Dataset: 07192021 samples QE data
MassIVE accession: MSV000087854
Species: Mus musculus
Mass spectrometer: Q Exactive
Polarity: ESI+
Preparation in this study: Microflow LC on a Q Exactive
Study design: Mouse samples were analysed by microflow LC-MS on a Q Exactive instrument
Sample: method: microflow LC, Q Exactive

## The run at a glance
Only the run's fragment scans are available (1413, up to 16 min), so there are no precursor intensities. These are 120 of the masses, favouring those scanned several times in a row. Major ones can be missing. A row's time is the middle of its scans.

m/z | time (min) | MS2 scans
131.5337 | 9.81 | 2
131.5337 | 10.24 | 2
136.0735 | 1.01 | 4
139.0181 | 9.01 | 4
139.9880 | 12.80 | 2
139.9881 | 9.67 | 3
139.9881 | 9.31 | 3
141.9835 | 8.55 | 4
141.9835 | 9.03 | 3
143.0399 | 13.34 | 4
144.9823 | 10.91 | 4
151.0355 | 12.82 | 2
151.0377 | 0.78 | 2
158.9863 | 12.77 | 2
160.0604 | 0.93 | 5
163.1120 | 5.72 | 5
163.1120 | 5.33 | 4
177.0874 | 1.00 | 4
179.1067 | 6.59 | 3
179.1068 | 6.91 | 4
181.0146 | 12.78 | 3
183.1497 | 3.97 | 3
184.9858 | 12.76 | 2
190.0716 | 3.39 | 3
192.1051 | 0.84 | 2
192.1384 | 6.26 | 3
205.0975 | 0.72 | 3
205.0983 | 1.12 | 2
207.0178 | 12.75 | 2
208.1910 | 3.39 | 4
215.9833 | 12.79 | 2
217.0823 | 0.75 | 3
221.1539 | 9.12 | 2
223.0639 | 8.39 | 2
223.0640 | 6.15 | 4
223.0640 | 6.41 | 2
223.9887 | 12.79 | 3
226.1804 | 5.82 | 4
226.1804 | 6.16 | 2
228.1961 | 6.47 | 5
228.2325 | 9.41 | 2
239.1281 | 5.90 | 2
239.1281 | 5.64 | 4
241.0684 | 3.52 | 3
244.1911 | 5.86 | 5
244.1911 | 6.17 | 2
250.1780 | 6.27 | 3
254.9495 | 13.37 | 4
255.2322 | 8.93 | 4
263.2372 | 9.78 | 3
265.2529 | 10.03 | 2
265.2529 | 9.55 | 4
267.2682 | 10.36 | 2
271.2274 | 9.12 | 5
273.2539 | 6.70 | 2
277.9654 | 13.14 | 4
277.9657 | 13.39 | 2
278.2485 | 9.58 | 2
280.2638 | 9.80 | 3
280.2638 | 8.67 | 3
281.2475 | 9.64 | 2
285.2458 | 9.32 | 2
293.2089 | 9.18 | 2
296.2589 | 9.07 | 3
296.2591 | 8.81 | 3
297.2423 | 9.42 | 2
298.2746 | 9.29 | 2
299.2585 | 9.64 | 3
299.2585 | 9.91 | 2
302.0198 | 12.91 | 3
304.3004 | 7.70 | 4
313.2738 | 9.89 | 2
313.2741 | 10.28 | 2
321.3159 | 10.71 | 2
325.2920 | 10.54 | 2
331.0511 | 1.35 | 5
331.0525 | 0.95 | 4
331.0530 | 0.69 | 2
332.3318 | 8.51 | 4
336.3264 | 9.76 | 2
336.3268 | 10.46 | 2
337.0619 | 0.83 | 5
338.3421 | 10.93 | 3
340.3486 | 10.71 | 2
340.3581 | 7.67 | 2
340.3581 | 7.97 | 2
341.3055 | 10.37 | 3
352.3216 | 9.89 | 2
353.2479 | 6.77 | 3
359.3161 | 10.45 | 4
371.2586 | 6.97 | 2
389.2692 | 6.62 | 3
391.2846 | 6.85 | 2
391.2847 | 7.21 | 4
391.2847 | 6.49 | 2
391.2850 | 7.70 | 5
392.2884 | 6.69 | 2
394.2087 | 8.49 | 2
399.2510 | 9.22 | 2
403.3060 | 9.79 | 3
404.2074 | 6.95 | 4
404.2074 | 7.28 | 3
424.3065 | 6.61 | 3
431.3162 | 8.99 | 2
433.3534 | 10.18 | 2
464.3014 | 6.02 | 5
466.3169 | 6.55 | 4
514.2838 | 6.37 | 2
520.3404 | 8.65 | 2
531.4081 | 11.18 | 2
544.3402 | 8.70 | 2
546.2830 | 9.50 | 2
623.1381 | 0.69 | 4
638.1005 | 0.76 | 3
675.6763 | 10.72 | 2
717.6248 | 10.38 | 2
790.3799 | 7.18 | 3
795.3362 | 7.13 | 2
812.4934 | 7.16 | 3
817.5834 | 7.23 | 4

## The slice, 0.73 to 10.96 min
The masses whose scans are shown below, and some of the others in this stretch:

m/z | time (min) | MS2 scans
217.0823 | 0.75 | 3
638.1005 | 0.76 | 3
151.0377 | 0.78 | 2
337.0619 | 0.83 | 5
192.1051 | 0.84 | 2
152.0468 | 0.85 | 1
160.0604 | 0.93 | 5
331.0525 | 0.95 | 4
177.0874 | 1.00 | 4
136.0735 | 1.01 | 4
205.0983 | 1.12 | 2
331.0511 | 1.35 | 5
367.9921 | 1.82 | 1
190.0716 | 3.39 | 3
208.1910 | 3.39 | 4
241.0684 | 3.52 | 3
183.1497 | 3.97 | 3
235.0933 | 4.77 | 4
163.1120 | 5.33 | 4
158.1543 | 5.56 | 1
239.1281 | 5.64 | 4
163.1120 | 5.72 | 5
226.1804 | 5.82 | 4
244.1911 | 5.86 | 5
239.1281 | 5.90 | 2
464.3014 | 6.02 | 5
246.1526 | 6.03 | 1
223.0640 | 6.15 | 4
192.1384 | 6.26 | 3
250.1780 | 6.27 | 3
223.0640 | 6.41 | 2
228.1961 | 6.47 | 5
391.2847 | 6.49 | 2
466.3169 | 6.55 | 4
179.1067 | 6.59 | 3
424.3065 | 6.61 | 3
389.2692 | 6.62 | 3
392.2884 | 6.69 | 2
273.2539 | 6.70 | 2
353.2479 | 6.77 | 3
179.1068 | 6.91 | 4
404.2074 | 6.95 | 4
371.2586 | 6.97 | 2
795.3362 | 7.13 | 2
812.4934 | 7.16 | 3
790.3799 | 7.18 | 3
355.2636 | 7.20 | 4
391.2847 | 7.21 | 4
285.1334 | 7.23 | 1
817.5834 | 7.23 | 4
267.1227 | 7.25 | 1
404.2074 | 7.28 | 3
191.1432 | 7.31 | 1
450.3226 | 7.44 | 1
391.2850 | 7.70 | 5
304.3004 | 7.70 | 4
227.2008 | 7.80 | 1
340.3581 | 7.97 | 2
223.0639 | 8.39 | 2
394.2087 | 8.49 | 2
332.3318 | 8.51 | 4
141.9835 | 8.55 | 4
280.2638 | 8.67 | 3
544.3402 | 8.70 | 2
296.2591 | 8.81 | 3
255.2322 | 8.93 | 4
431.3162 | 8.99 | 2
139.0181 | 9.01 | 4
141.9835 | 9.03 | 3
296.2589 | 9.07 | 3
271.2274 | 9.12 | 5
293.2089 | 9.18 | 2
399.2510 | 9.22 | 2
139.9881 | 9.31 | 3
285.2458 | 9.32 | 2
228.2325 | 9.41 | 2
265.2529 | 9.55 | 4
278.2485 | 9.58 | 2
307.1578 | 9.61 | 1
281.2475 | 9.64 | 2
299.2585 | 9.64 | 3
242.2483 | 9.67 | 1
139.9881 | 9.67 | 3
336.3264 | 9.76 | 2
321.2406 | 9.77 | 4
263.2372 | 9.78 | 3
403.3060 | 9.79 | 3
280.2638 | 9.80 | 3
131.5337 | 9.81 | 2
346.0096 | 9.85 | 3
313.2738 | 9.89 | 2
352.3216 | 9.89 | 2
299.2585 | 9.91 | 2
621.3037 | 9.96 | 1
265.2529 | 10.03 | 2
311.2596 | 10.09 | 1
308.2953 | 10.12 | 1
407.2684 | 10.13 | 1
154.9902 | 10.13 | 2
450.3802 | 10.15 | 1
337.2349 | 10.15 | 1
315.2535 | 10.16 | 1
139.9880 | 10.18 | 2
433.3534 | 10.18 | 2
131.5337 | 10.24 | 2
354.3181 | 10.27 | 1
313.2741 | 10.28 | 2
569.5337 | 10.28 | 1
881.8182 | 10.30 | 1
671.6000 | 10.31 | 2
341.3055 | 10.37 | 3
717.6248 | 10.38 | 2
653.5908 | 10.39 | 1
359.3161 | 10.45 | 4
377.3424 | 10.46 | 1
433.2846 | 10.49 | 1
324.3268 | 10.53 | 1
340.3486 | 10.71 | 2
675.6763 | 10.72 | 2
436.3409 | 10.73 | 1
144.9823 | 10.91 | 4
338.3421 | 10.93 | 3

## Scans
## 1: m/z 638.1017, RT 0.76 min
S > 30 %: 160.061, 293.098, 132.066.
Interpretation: By mass alone: 160.061 C6H10NO4+, 132.066 C5H10NO3+. No formula scored well. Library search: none.

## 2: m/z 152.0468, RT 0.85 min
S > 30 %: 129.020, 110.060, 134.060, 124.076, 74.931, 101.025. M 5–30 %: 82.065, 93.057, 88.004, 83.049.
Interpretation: By mass alone: 83.049 C5H7O+. No formula scored well. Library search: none.

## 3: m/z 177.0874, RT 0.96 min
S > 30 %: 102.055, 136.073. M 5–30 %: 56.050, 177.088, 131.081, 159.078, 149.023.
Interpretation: Tentatively Ethylenediaminediacetic acid, O=C(O)CNCCNCC(=O)O (C6H12N2O4, [M+H]+). Estimated probability 0.70. Likely class: Carboxylic acids and derivatives.
Ranked candidates for C6H12N2O4 [M+H]+:
  Ethylenediaminediacetic acid, O=C(O)CNCCNCC(=O)O, p=70%
  2-[2-aminoethyl(carboxymethyl)amino]acetic acid, NCCN(CC(=O)O)CC(=O)O, p=11%
  not listed, p=19%
Assigned peaks:
  56.050 C3H6N+
  102.055 C4H8NO2+
  131.081 C5H11N2O2+
  177.088 C6H13N2O4+ (precursor)

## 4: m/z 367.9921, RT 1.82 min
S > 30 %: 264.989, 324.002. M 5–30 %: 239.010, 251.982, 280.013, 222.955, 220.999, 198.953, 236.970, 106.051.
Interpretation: Likely iron adduct ion: FeC9H14NO11+. Estimated probability 0.81.

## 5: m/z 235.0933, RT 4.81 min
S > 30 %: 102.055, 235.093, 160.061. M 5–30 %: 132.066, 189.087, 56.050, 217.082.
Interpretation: [M+H]+ of C8H14N2O6, probably Ethylenediaminetriacetic acid, O=C(O)CNCCN(CC(=O)O)CC(=O)O. Estimated probability 0.71. Likely class: Carboxylic acids and derivatives.
Ranked candidates for C8H14N2O6 [M+H]+:
  Ethylenediaminetriacetic acid, O=C(O)CNCCN(CC(=O)O)CC(=O)O, p=71%
  not listed, p=29%
Assigned peaks:
  56.050 C3H6N+
  102.055 C4H8NO2+
  132.066 C5H10NO3+
  160.061 C6H10NO4+
  189.087 C7H13N2O4+
  217.082 C8H13N2O5+
  235.093 C8H15N2O6+ (precursor)

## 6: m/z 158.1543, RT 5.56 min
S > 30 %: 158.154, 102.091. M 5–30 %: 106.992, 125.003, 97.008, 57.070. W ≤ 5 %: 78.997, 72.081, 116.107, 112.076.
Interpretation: Likely formula C9H19NO ([M+H]+, ion C9H20NO+).

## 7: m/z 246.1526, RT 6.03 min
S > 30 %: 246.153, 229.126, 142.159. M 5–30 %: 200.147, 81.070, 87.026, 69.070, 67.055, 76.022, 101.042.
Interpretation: [M+H]+ of C12H23NO2S, probably 2-octyl-1,3-thiazolidine-4-carboxylic acid, CCCCCCCCC1NC(C(=O)O)CS1. Estimated probability 0.70. Likely class: Carboxylic acids and derivatives.
Ranked candidates for C12H23NO2S [M+H]+:
  2-octyl-1,3-thiazolidine-4-carboxylic acid, CCCCCCCCC1NC(C(=O)O)CS1, p=70%
  not listed, p=30%
Assigned peaks:
  67.055 C5H7+
  69.070 C5H9+
  76.022 C2H6NS+
  81.070 C6H9+
  87.026 C4H7S+
  101.042 C5H9S+
  142.159 C9H20N+
  200.147 C11H22NS+
  229.126 C12H21O2S+
  246.153 C12H24NO2S+ (precursor)

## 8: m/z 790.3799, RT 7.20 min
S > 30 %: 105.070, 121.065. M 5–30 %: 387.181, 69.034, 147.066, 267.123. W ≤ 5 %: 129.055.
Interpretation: Likely formula C22H26O6 ([2M+NH4]+, ion C44H56NO12+). Another ion of the same compound would help confirm this. Estimated probability 0.90.
Assigned peaks:
  69.034 C4H5O+
  105.070 C8H9+
  121.065 C8H9O+
  129.055 C6H9O3+
  147.066 C6H11O4+
  267.123 C14H19O5+
  387.181 C22H27O6+

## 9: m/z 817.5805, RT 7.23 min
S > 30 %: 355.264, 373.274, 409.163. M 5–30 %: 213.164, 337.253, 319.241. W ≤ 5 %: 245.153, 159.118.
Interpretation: Tentative composition C48H81O10+. Estimated probability 0.74.
Assigned peaks:
  159.118 C12H15+
  213.164 C16H21+
  245.153 C16H21O2+
  337.253 C24H33O+
  355.264 C24H35O2+
  373.274 C24H37O3+

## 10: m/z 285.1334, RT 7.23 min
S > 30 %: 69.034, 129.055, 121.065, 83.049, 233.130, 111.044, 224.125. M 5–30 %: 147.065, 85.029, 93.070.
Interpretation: Likely formula C14H20O6 ([M+H]+, ion C14H21O6+). Estimated probability 0.98.
Ranked candidates for C14H20O6 [M+H]+:
  Cc1ccc(C2OCC(O)C(C(O)C(O)CO)O2)cc1, p=11%
  Cc1ccc(C2OC(CO)C(O)C(C(O)CO)O2)cc1, p=9%
  OCC(O)C1OCc2ccccc2COC1C(O)CO, p=6%
  not listed, p=74%
Assigned peaks:
  69.034 C4H5O+
  83.049 C5H7O+
  85.029 C4H5O2+
  93.070 C7H9+
  111.044 C6H7O2+
  121.065 C8H9O+
  129.055 C6H9O3+
  147.065 C6H11O4+

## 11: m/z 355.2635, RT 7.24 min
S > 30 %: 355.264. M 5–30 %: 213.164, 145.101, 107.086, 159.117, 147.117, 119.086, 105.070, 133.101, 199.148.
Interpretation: Composition C24H35O2+; not identified further. Estimated probability 1.00. Likely class: Steroids and steroid derivatives.
Assigned peaks:
  105.070 C8H9+
  107.086 C8H11+
  119.086 C9H11+
  133.101 C10H13+
  145.101 C11H13+
  147.117 C11H15+
  159.117 C12H15+
  199.148 C15H19+
  213.164 C16H21+
  355.264 C24H35O2+ (precursor)

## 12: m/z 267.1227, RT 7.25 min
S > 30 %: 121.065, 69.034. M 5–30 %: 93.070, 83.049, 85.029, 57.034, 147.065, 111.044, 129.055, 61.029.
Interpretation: Elutes with scan 10, and together they fit one molecule, C14H20O6, as [M+H]+ there and [M+H-H2O]+ here. That would make the ion C14H19O5+.
Ranked candidates for C14H20O6 [M+H-H2O]+:
  Cc1ccc(C2OC(CO)C(O)C(C(O)CO)O2)cc1, p=6%
  Cc1ccc(C2OCC(O)C(C(O)C(O)CO)O2)cc1, p=6%
  not listed, p=88%
Assigned peaks:
  57.034 C3H5O+
  61.029 C2H5O2+
  69.034 C4H5O+
  83.049 C5H7O+
  85.029 C4H5O2+
  93.070 C7H9+
  111.044 C6H7O2+
  121.065 C8H9O+
  129.055 C6H9O3+
  147.065 C6H11O4+

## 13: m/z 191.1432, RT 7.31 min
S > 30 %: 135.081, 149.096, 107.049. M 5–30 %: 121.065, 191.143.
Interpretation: Composition C13H19O+; not identified further. Estimated probability 1.00.
Assigned peaks:
  107.049 C7H7O+
  121.065 C8H9O+
  135.081 C9H11O+
  149.096 C10H13O+
  191.143 C13H19O+ (precursor)

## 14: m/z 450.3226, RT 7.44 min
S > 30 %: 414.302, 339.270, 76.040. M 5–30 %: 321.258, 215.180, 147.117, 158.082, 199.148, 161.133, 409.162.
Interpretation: [M+H]+ of C26H43NO5: Glycoursodeoxycholic acid, CC(CCC(=O)NCC(=O)O)C1CCC2C3C(O)CC4CC(O)CCC4(C)C3CCC12C, or an isomer much like it. Estimated probability 0.96. Likely class: Steroids and steroid derivatives.
Assigned peaks:
  76.040 C2H6NO2+
  147.117 C11H15+
  158.082 C7H12NO3+
  161.133 C12H17+
  199.148 C15H19+
  215.180 C16H23+
  321.258 C24H33+
  414.302 C26H40NO3+

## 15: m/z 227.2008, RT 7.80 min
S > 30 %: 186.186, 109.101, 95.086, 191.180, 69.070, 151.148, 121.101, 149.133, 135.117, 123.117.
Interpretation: Likely formula C14H26O2 ([M+H]+, ion C14H27O2+). Estimated probability 0.94.
Assigned peaks:
  69.070 C5H9+
  95.086 C7H11+
  109.101 C8H13+
  121.101 C9H13+
  123.117 C9H15+
  149.133 C11H17+
  151.148 C11H19+
  191.180 C14H23+

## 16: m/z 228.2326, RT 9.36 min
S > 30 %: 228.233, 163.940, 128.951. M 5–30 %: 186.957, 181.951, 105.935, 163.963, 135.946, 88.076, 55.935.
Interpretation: Tentative composition C14H30NO+. Much of the strong signal is not assigned to this ion.

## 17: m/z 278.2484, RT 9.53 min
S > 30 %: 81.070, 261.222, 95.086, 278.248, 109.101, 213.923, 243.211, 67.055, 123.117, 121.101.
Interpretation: Likely the lipid FA 18:3 amide (C18H31NO, [M+H]+). Estimated probability 0.74.
Assigned peaks:
  67.055 C5H7+
  81.070 C6H9+
  95.086 C7H11+
  109.101 C8H13+
  121.101 C9H13+
  123.117 C9H15+
  243.211 C18H27+
  261.222 C18H29O+
  278.248 C18H32NO+ (precursor)

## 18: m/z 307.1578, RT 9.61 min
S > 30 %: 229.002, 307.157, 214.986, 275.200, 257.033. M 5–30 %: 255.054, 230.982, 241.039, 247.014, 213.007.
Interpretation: No formula scored well. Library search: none.

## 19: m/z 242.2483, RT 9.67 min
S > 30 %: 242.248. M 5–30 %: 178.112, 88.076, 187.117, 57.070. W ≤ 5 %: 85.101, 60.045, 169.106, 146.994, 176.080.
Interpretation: Tentative composition C15H32NO+. The call may need more than this one scan.

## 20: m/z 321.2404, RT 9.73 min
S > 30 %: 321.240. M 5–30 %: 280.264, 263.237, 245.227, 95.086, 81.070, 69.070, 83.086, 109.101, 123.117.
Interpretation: Likely formula C18H34O3 ([M+Na]+, ion C18H34NaO3+). Estimated probability 0.77. Likely class: Fatty Acyls. Another ion of the same compound would help confirm this.
Assigned peaks:
  69.070 C5H9+
  81.070 C6H9+
  83.086 C6H11+
  95.086 C7H11+
  109.101 C8H13+
  123.117 C9H15+
  245.227 C18H29+
  263.237 C18H31O+
  321.240 C18H34NaO3+ (precursor)

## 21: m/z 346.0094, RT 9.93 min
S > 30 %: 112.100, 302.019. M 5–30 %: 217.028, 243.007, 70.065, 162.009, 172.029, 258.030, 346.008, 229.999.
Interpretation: Neutral losses: CO2 to 302.019. By mass alone: 70.065 C4H8N+. No formula scored well. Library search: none.

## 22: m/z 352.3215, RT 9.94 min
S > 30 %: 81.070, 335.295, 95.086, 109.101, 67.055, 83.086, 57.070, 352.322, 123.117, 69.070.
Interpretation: A weak lead: FA 22:3, C22H38O2, [M+NH4]+. Estimated probability 0.53.
Assigned peaks:
  57.070 C4H9+
  67.055 C5H7+
  69.070 C5H9+
  81.070 C6H9+
  83.086 C6H11+
  95.086 C7H11+
  109.101 C8H13+
  123.117 C9H15+
  335.295 C22H39O2+
  352.322 C22H42NO2+ (precursor)

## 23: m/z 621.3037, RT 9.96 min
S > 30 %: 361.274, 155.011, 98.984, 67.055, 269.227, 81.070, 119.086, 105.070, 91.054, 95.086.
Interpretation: A weak lead: LPI 20:4, C29H49O12P, [M+H]+. Estimated probability 0.64.
Assigned peaks:
  67.055 C5H7+
  81.070 C6H9+
  91.054 C7H7+
  95.086 C7H11+
  98.984 H4O4P+
  105.070 C8H9+
  119.086 C9H11+
  155.011 C3H8O5P+
  269.227 C20H29+
  361.274 C23H37O3+

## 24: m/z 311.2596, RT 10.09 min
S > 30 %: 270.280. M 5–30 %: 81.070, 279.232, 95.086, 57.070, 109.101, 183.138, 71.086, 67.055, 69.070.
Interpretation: Tentative composition C19H35O3+. A better scan would help confirm this. Estimated probability 0.69.
Assigned peaks:
  57.070 C4H9+
  67.055 C5H7+
  69.070 C5H9+
  71.086 C5H11+
  81.070 C6H9+
  95.086 C7H11+
  109.101 C8H13+
  183.138 C11H19O2+
  279.232 C18H31O2+

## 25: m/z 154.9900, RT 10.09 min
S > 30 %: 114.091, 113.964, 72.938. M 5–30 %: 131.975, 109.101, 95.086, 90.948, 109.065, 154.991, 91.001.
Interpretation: Likely iron adduct ion: FeC4H7N2O+. Estimated probability 0.96.

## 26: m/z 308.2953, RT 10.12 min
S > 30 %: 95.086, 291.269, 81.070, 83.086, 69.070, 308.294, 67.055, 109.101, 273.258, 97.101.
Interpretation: Likely formula C20H37NO ([M+H]+, ion C20H38NO+). Estimated probability 0.86.
Assigned peaks:
  67.055 C5H7+
  69.070 C5H9+
  81.070 C6H9+
  83.086 C6H11+
  95.086 C7H11+
  97.101 C7H13+
  109.101 C8H13+
  273.258 C20H33+
  291.269 C20H35O+
  308.294 C20H38NO+ (precursor)

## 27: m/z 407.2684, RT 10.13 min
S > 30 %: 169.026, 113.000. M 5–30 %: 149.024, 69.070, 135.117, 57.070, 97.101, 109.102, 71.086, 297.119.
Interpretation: By mass alone: 135.117 C10H15+, 109.102 C8H13+, 97.101 C7H13+, 69.070 C5H9+, 57.070 C4H9+. No formula scored well. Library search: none.

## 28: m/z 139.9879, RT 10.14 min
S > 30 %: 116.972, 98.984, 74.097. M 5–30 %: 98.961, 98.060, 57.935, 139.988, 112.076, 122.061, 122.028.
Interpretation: Likely inorganic or metal-containing ion. Estimated probability 0.80.

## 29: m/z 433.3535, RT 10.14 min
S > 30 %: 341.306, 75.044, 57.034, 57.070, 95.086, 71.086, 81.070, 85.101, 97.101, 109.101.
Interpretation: Tentatively 3-(2,3-Dihydroxypropoxy)-2-hydroxypropyl stearate, CCCCCCCCCCCCCCCCCC(=O)OCC(O)COCC(O)CO or a related isomer (C24H48O6, [M+H]+). Estimated probability 0.59. Likely class: Glycerolipids.
Assigned peaks:
  57.034 C3H5O+
  57.070 C4H9+
  71.086 C5H11+
  75.044 C3H7O2+
  81.070 C6H9+
  85.101 C6H13+
  95.086 C7H11+
  97.101 C7H13+
  109.101 C8H13+
  341.306 C21H41O3+

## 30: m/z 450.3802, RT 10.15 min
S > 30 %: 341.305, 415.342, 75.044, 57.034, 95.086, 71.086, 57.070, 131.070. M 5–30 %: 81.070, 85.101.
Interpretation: Comes out with scan 29, and the two masses fit one molecule, C24H48O6, as [M+H]+ there and [M+NH4]+ here. Tentatively 3-(2,3-Dihydroxypropoxy)-2-hydroxypropyl stearate, CCCCCCCCCCCCCCCCCC(=O)OCC(O)COCC(O)CO or a related isomer (C24H48O6, [M+NH4]+). Estimated probability 0.54. Likely class: Glycerolipids.
Assigned peaks:
  57.034 C3H5O+
  57.070 C4H9+
  71.086 C5H11+
  75.044 C3H7O2+
  81.070 C6H9+
  85.101 C6H13+
  95.086 C7H11+
  131.070 C6H11O3+
  341.305 C21H41O3+
  415.342 C24H47O5+

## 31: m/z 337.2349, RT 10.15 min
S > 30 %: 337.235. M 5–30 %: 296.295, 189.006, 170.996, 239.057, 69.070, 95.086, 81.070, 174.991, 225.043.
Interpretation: Composition C18H34NaO4+; not identified further. Another ion of the same compound would help confirm this.

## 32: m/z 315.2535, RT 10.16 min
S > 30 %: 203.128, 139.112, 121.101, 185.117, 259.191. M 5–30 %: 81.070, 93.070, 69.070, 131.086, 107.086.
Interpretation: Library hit: Dibutyl sebacate; C18H34O4; [M+H]+; C(CCCCC(=O)OCCCC)CCCC(=O)OCCCC. Compound class: Fatty Acyls.
Assigned peaks:
  69.070 C5H9+
  81.070 C6H9+
  93.070 C7H9+
  107.086 C8H11+
  121.101 C9H13+
  131.086 C10H11+
  139.112 C9H15O+
  185.117 C10H17O3+
  203.128 C10H19O4+
  259.191 C14H27O4+

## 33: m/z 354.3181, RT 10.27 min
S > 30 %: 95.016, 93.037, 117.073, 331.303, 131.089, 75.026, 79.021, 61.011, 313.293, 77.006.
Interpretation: No formula scored well. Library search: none.

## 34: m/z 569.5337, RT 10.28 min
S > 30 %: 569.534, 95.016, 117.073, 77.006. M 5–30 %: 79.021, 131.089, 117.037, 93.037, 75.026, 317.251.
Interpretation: Formula candidates: C36H73O2S+, score 0.13. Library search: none.

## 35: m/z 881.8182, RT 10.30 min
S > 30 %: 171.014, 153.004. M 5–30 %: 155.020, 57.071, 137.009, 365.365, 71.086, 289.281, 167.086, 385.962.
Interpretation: By mass alone: 167.086 C13H11+, 71.086 C5H11+. No formula scored well. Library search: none.

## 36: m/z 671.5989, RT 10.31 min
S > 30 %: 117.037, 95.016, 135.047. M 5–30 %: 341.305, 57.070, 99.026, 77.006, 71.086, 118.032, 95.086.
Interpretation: By mass alone: 95.086 C7H11+, 71.086 C5H11+, 57.070 C4H9+. No formula scored well. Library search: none.

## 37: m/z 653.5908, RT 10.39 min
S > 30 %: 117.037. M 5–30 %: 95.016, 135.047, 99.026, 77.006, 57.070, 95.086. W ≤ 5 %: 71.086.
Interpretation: By mass alone: 95.086 C7H11+, 57.070 C4H9+. Formula candidates: C41H81O3S+, score 0.43. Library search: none.

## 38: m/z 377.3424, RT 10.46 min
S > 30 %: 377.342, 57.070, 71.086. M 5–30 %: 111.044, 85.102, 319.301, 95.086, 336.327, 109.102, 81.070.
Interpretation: Tentative composition C25H45O2+. Estimated probability 0.77.
Assigned peaks:
  57.070 C4H9+
  71.086 C5H11+
  81.070 C6H9+
  85.102 C6H13+
  95.086 C7H11+
  109.102 C8H13+
  111.044 C6H7O2+
  377.342 C25H45O2+ (precursor)

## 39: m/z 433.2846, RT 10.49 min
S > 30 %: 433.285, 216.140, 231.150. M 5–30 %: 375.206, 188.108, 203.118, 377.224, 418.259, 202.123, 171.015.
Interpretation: Composition C28H37N2O2+; not identified further. Estimated probability 0.99. Likely class: Quinolines and derivatives.
Assigned peaks:
  188.108 C12H14NO+
  202.123 C13H16NO+
  203.118 C12H15N2O+
  231.150 C14H19N2O+
  375.206 C24H27N2O2+
  377.224 C24H29N2O2+
  433.285 C28H37N2O2+ (precursor)

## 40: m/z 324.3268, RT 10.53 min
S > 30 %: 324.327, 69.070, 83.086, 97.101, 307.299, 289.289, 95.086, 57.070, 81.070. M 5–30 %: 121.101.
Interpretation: Likely the lipid FA 21:1 amide (C21H41NO, [M+H]+). Estimated probability 0.75.
Assigned peaks:
  57.070 C4H9+
  69.070 C5H9+
  81.070 C6H9+
  83.086 C6H11+
  95.086 C7H11+
  97.101 C7H13+
  121.101 C9H13+
  289.289 C21H37+
  307.299 C21H39O+
  324.327 C21H42NO+ (precursor)

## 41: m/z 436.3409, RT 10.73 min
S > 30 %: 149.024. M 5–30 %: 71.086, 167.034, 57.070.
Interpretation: Likely formula C26H42O4 ([M+NH4]+, ion C26H46NO4+). Estimated probability 0.93. Likely class: Benzene and substituted derivatives.
Ranked candidates for C26H42O4 [M+NH4]+:
  Dinonyl phthalate, CCCCCCCCCOC(=O)c1ccccc1C(=O)OCCCCCCCCC, p=11%
  Octyl decyl phthalate, CCCCCCCCCCOC(=O)c1ccccc1C(=O)OCCCCCCCC, p=5%
  1-O-heptyl 2-O-undecyl benzene-1,2-dicarboxylate, CCCCCCCCCCCOC(=O)c1ccccc1C(=O)OCCCCCCC, p=4%
  bis(2-ethylheptyl) benzene-1,2-dicarboxylate, CCCCCC(CC)COC(=O)c1ccccc1C(=O)OCC(CC)CCCCC, p=3%
  not listed, p=77%
Assigned peaks:
  57.070 C4H9+
  71.086 C5H11+
  149.024 C8H5O3+
  167.034 C8H7O4+

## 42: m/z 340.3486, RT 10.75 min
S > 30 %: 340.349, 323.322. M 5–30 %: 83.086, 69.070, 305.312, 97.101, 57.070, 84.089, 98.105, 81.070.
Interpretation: Neutral losses: NH3 to 323.322, H2O + NH3 to 305.312. By mass alone: 97.101 C7H13+, 83.086 C6H11+, 81.070 C6H9+, 69.070 C5H9+, 57.070 C4H9+. No formula scored well. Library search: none.

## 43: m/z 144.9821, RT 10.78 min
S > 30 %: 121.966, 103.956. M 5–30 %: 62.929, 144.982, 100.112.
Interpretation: Likely inorganic or metal-containing ion. Estimated probability 0.80.

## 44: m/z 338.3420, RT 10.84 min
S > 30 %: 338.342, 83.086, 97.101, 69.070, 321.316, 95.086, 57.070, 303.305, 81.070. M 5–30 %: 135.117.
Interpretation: Likely formula C22H43NO ([M+H]+, ion C22H44NO+). Estimated probability 0.96. Likely class: Fatty Acyls.
Assigned peaks:
  57.070 C4H9+
  69.070 C5H9+
  81.070 C6H9+
  83.086 C6H11+
  95.086 C7H11+
  97.101 C7H13+
  135.117 C10H15+
  303.305 C22H39+
  321.316 C22H41O+
  338.342 C22H44NO+ (precursor)

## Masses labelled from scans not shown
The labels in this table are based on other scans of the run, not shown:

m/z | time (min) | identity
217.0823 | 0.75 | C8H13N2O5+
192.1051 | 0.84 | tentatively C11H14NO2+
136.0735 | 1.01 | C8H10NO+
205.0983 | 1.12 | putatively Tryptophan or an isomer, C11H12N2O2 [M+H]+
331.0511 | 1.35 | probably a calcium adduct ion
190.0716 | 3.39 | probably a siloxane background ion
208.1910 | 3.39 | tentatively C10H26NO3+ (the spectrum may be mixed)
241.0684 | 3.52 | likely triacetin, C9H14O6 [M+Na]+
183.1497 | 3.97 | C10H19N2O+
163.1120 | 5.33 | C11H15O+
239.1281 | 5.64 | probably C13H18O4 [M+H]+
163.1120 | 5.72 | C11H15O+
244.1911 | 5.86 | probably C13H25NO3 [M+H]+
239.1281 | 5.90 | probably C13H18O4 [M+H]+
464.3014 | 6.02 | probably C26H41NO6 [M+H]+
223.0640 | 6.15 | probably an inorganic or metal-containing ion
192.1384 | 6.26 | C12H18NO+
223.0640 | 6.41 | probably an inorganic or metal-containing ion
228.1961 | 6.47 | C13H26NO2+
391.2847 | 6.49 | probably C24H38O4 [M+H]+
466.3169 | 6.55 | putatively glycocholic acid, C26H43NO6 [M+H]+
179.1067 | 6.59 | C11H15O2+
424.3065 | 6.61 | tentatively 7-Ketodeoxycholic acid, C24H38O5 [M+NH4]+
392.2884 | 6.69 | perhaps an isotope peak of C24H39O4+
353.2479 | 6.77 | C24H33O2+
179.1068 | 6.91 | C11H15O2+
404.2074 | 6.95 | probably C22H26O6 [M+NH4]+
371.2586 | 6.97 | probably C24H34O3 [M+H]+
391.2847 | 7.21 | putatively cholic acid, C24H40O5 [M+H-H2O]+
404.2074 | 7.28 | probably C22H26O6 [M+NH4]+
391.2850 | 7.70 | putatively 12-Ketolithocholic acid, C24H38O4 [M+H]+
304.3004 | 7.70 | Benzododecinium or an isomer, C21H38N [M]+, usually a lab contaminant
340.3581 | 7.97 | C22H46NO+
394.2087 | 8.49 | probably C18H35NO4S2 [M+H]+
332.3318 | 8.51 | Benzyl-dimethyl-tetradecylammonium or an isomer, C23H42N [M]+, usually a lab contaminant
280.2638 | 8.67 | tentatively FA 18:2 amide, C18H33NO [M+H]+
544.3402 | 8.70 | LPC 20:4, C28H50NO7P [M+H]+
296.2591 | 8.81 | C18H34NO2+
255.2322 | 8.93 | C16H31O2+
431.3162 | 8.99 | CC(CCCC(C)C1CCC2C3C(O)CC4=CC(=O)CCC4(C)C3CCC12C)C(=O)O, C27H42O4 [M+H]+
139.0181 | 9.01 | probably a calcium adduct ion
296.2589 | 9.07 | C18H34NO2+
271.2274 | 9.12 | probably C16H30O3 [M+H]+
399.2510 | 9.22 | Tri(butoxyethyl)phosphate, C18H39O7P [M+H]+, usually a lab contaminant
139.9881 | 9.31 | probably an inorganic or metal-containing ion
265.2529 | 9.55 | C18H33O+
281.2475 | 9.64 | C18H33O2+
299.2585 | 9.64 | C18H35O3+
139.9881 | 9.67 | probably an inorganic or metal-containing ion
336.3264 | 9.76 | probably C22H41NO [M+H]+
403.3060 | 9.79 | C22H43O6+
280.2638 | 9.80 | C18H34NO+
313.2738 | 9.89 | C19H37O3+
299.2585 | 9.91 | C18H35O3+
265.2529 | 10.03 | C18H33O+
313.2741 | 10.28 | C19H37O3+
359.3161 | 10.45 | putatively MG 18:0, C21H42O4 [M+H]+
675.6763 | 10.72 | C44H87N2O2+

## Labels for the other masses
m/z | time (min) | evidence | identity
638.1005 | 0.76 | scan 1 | not assigned
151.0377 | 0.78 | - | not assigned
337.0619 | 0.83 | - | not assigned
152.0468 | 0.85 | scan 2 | not assigned
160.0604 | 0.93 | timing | probably [M+H-NH3]+ of the molecule that gives 177.0874 (tentatively Ethylenediaminediacetic acid)
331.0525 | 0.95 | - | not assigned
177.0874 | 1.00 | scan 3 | tentatively Ethylenediaminediacetic acid, C6H12N2O4 [M+H]+
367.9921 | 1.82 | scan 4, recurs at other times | probably an iron adduct ion (perhaps background, or a peak's tail)
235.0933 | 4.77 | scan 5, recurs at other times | likely Ethylenediaminetriacetic acid, C8H14N2O6 [M+H]+ (perhaps background, or a peak's tail)
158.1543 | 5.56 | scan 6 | probably C9H19NO [M+H]+
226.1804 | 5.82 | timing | probably [M+H-H2O]+ of the molecule that gives 244.1911 (C13H25NO3)
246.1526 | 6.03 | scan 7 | likely 2-octyl-1,3-thiazolidine-4-carboxylic acid, C12H23NO2S [M+H]+
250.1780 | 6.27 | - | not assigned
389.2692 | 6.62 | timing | probably [M+H-H2O]+ of the molecule that gives 424.3065 (tentatively 7-Ketodeoxycholic acid)
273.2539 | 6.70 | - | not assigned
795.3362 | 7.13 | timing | probably [2M+Na]+ of the molecule that gives 790.3799 (C22H26O6)
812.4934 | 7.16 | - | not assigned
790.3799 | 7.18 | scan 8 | probably C22H26O6 [2M+NH4]+
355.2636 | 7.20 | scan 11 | C24H35O2+
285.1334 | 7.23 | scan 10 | probably C14H20O6 [M+H]+
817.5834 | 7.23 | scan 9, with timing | probably [2M+H]+ of the molecule that gives 391.2847 (putatively cholic acid)
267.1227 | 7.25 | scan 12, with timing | probably [M+H-H2O]+ of the molecule that gives 285.1334 (C14H20O6)
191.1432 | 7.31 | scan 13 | C13H19O+
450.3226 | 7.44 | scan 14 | Glycoursodeoxycholic acid or an isomer, C26H43NO5 [M+H]+
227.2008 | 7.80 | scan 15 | probably C14H26O2 [M+H]+
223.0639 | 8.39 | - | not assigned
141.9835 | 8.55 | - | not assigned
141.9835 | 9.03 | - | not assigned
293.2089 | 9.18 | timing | probably [M+Na]+ of the molecule that gives 271.2274 (C16H30O3)
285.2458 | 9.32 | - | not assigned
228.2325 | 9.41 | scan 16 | tentatively C14H30NO+ (the spectrum may be mixed)
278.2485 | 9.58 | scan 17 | likely FA 18:3 amide, C18H31NO [M+H]+
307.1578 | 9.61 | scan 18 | not assigned
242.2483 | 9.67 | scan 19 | tentatively C15H32NO+
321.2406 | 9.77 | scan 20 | probably C18H34O3 [M+Na]+
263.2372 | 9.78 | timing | probably [M+H-2H2O]+ of the molecule that gives 321.2406 (C18H34O3)
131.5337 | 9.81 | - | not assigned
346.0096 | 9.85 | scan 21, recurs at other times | not assigned (perhaps background, or a peak's tail)
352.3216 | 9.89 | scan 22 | tentatively FA 22:3, C22H38O2 [M+NH4]+
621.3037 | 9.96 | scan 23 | tentatively LPI 20:4, C29H49O12P [M+H]+
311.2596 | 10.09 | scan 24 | tentatively C19H35O3+
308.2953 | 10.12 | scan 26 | probably C20H37NO [M+H]+
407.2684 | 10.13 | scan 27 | not assigned
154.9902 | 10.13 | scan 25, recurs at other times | probably an iron adduct ion (perhaps background, or a peak's tail)
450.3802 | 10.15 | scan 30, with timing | probably [M+NH4]+ of the molecule that gives 433.3534 (C24H48O6), usually a lab contaminant
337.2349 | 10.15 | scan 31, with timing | probably [M+Na]+ of the molecule that gives 315.2535 (putatively Dibutyl sebacate), usually a lab contaminant
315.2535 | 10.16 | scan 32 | putatively Dibutyl sebacate, C18H34O4 [M+H]+, usually a lab contaminant
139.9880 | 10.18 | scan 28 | probably an inorganic or metal-containing ion
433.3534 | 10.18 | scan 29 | tentatively 3-(2,3-Dihydroxypropoxy)-2-hydroxypropyl stearate or an isomer, C24H48O6 [M+H]+, usually a lab contaminant
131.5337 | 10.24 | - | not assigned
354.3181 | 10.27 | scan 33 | not assigned
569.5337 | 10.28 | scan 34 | not assigned
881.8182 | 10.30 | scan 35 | not assigned
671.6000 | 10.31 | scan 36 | not assigned
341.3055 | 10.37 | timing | probably [M+H-H2O]+ of the molecule that gives 359.3161 (putatively MG 18:0)
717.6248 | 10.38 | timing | probably [2M+H]+ of the molecule that gives 359.3161 (putatively MG 18:0)
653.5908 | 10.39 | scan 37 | not assigned
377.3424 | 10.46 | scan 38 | tentatively C25H45O2+
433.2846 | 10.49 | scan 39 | C28H37N2O2+
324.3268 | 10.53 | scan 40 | likely FA 21:1 amide, C21H41NO [M+H]+
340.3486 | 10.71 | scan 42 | not assigned
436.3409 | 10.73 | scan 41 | probably C26H42O4 [M+NH4]+
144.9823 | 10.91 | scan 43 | probably an inorganic or metal-containing ion
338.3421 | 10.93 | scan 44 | probably C22H43NO [M+H]+

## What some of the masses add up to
- At 1.00 min, 2 masses probably come from one molecule, tentatively Ethylenediaminediacetic acid (C6H12N2O4): 177.0874 [M+H]+ and 160.0604 [M+H-NH3]+.
- At 5.86 min, 2 masses probably come from one molecule, C13H25NO3: 244.1911 [M+H]+ and 226.1804 [M+H-H2O]+.
- At 6.61 min, 2 masses probably come from one molecule, tentatively 7-Ketodeoxycholic acid (C24H38O5): 424.3065 [M+NH4]+ and 389.2692 [M+H-H2O]+.
- At 7.18 min, 2 masses probably come from one molecule, C22H26O6: 790.3799 [2M+NH4]+ and 795.3362 [2M+Na]+.
- At 7.21 min, 2 masses probably come from one molecule, putatively cholic acid (C24H40O5): 391.2847 [M+H-H2O]+ and 817.5834 [2M+H]+.
- At 7.23 min, 2 masses probably come from one molecule, C14H20O6: 285.1334 [M+H]+ and 267.1227 [M+H-H2O]+.
- At 9.12 min, 2 masses probably come from one molecule, C16H30O3: 271.2274 [M+H]+ and 293.2089 [M+Na]+.
- At 9.77 min, 2 masses probably come from one molecule, C18H34O3: 321.2406 [M+Na]+ and 263.2372 [M+H-2H2O]+.
- At 10.16 min, 2 masses probably come from one molecule, putatively Dibutyl sebacate (C18H34O4), usually a lab contaminant: 315.2535 [M+H]+ and 337.2349 [M+Na]+.
- At 10.18 min, 2 masses probably come from one molecule, tentatively 3-(2,3-Dihydroxypropoxy)-2-hydroxypropyl stearate or an isomer (C24H48O6), usually a lab contaminant: 433.3534 [M+H]+ and 450.3802 [M+NH4]+.
- At 10.45 min, 3 masses probably come from one molecule, putatively MG 18:0 (C21H42O4): 359.3161 [M+H]+, 341.3055 [M+H-H2O]+ and 717.6248 [2M+H]+.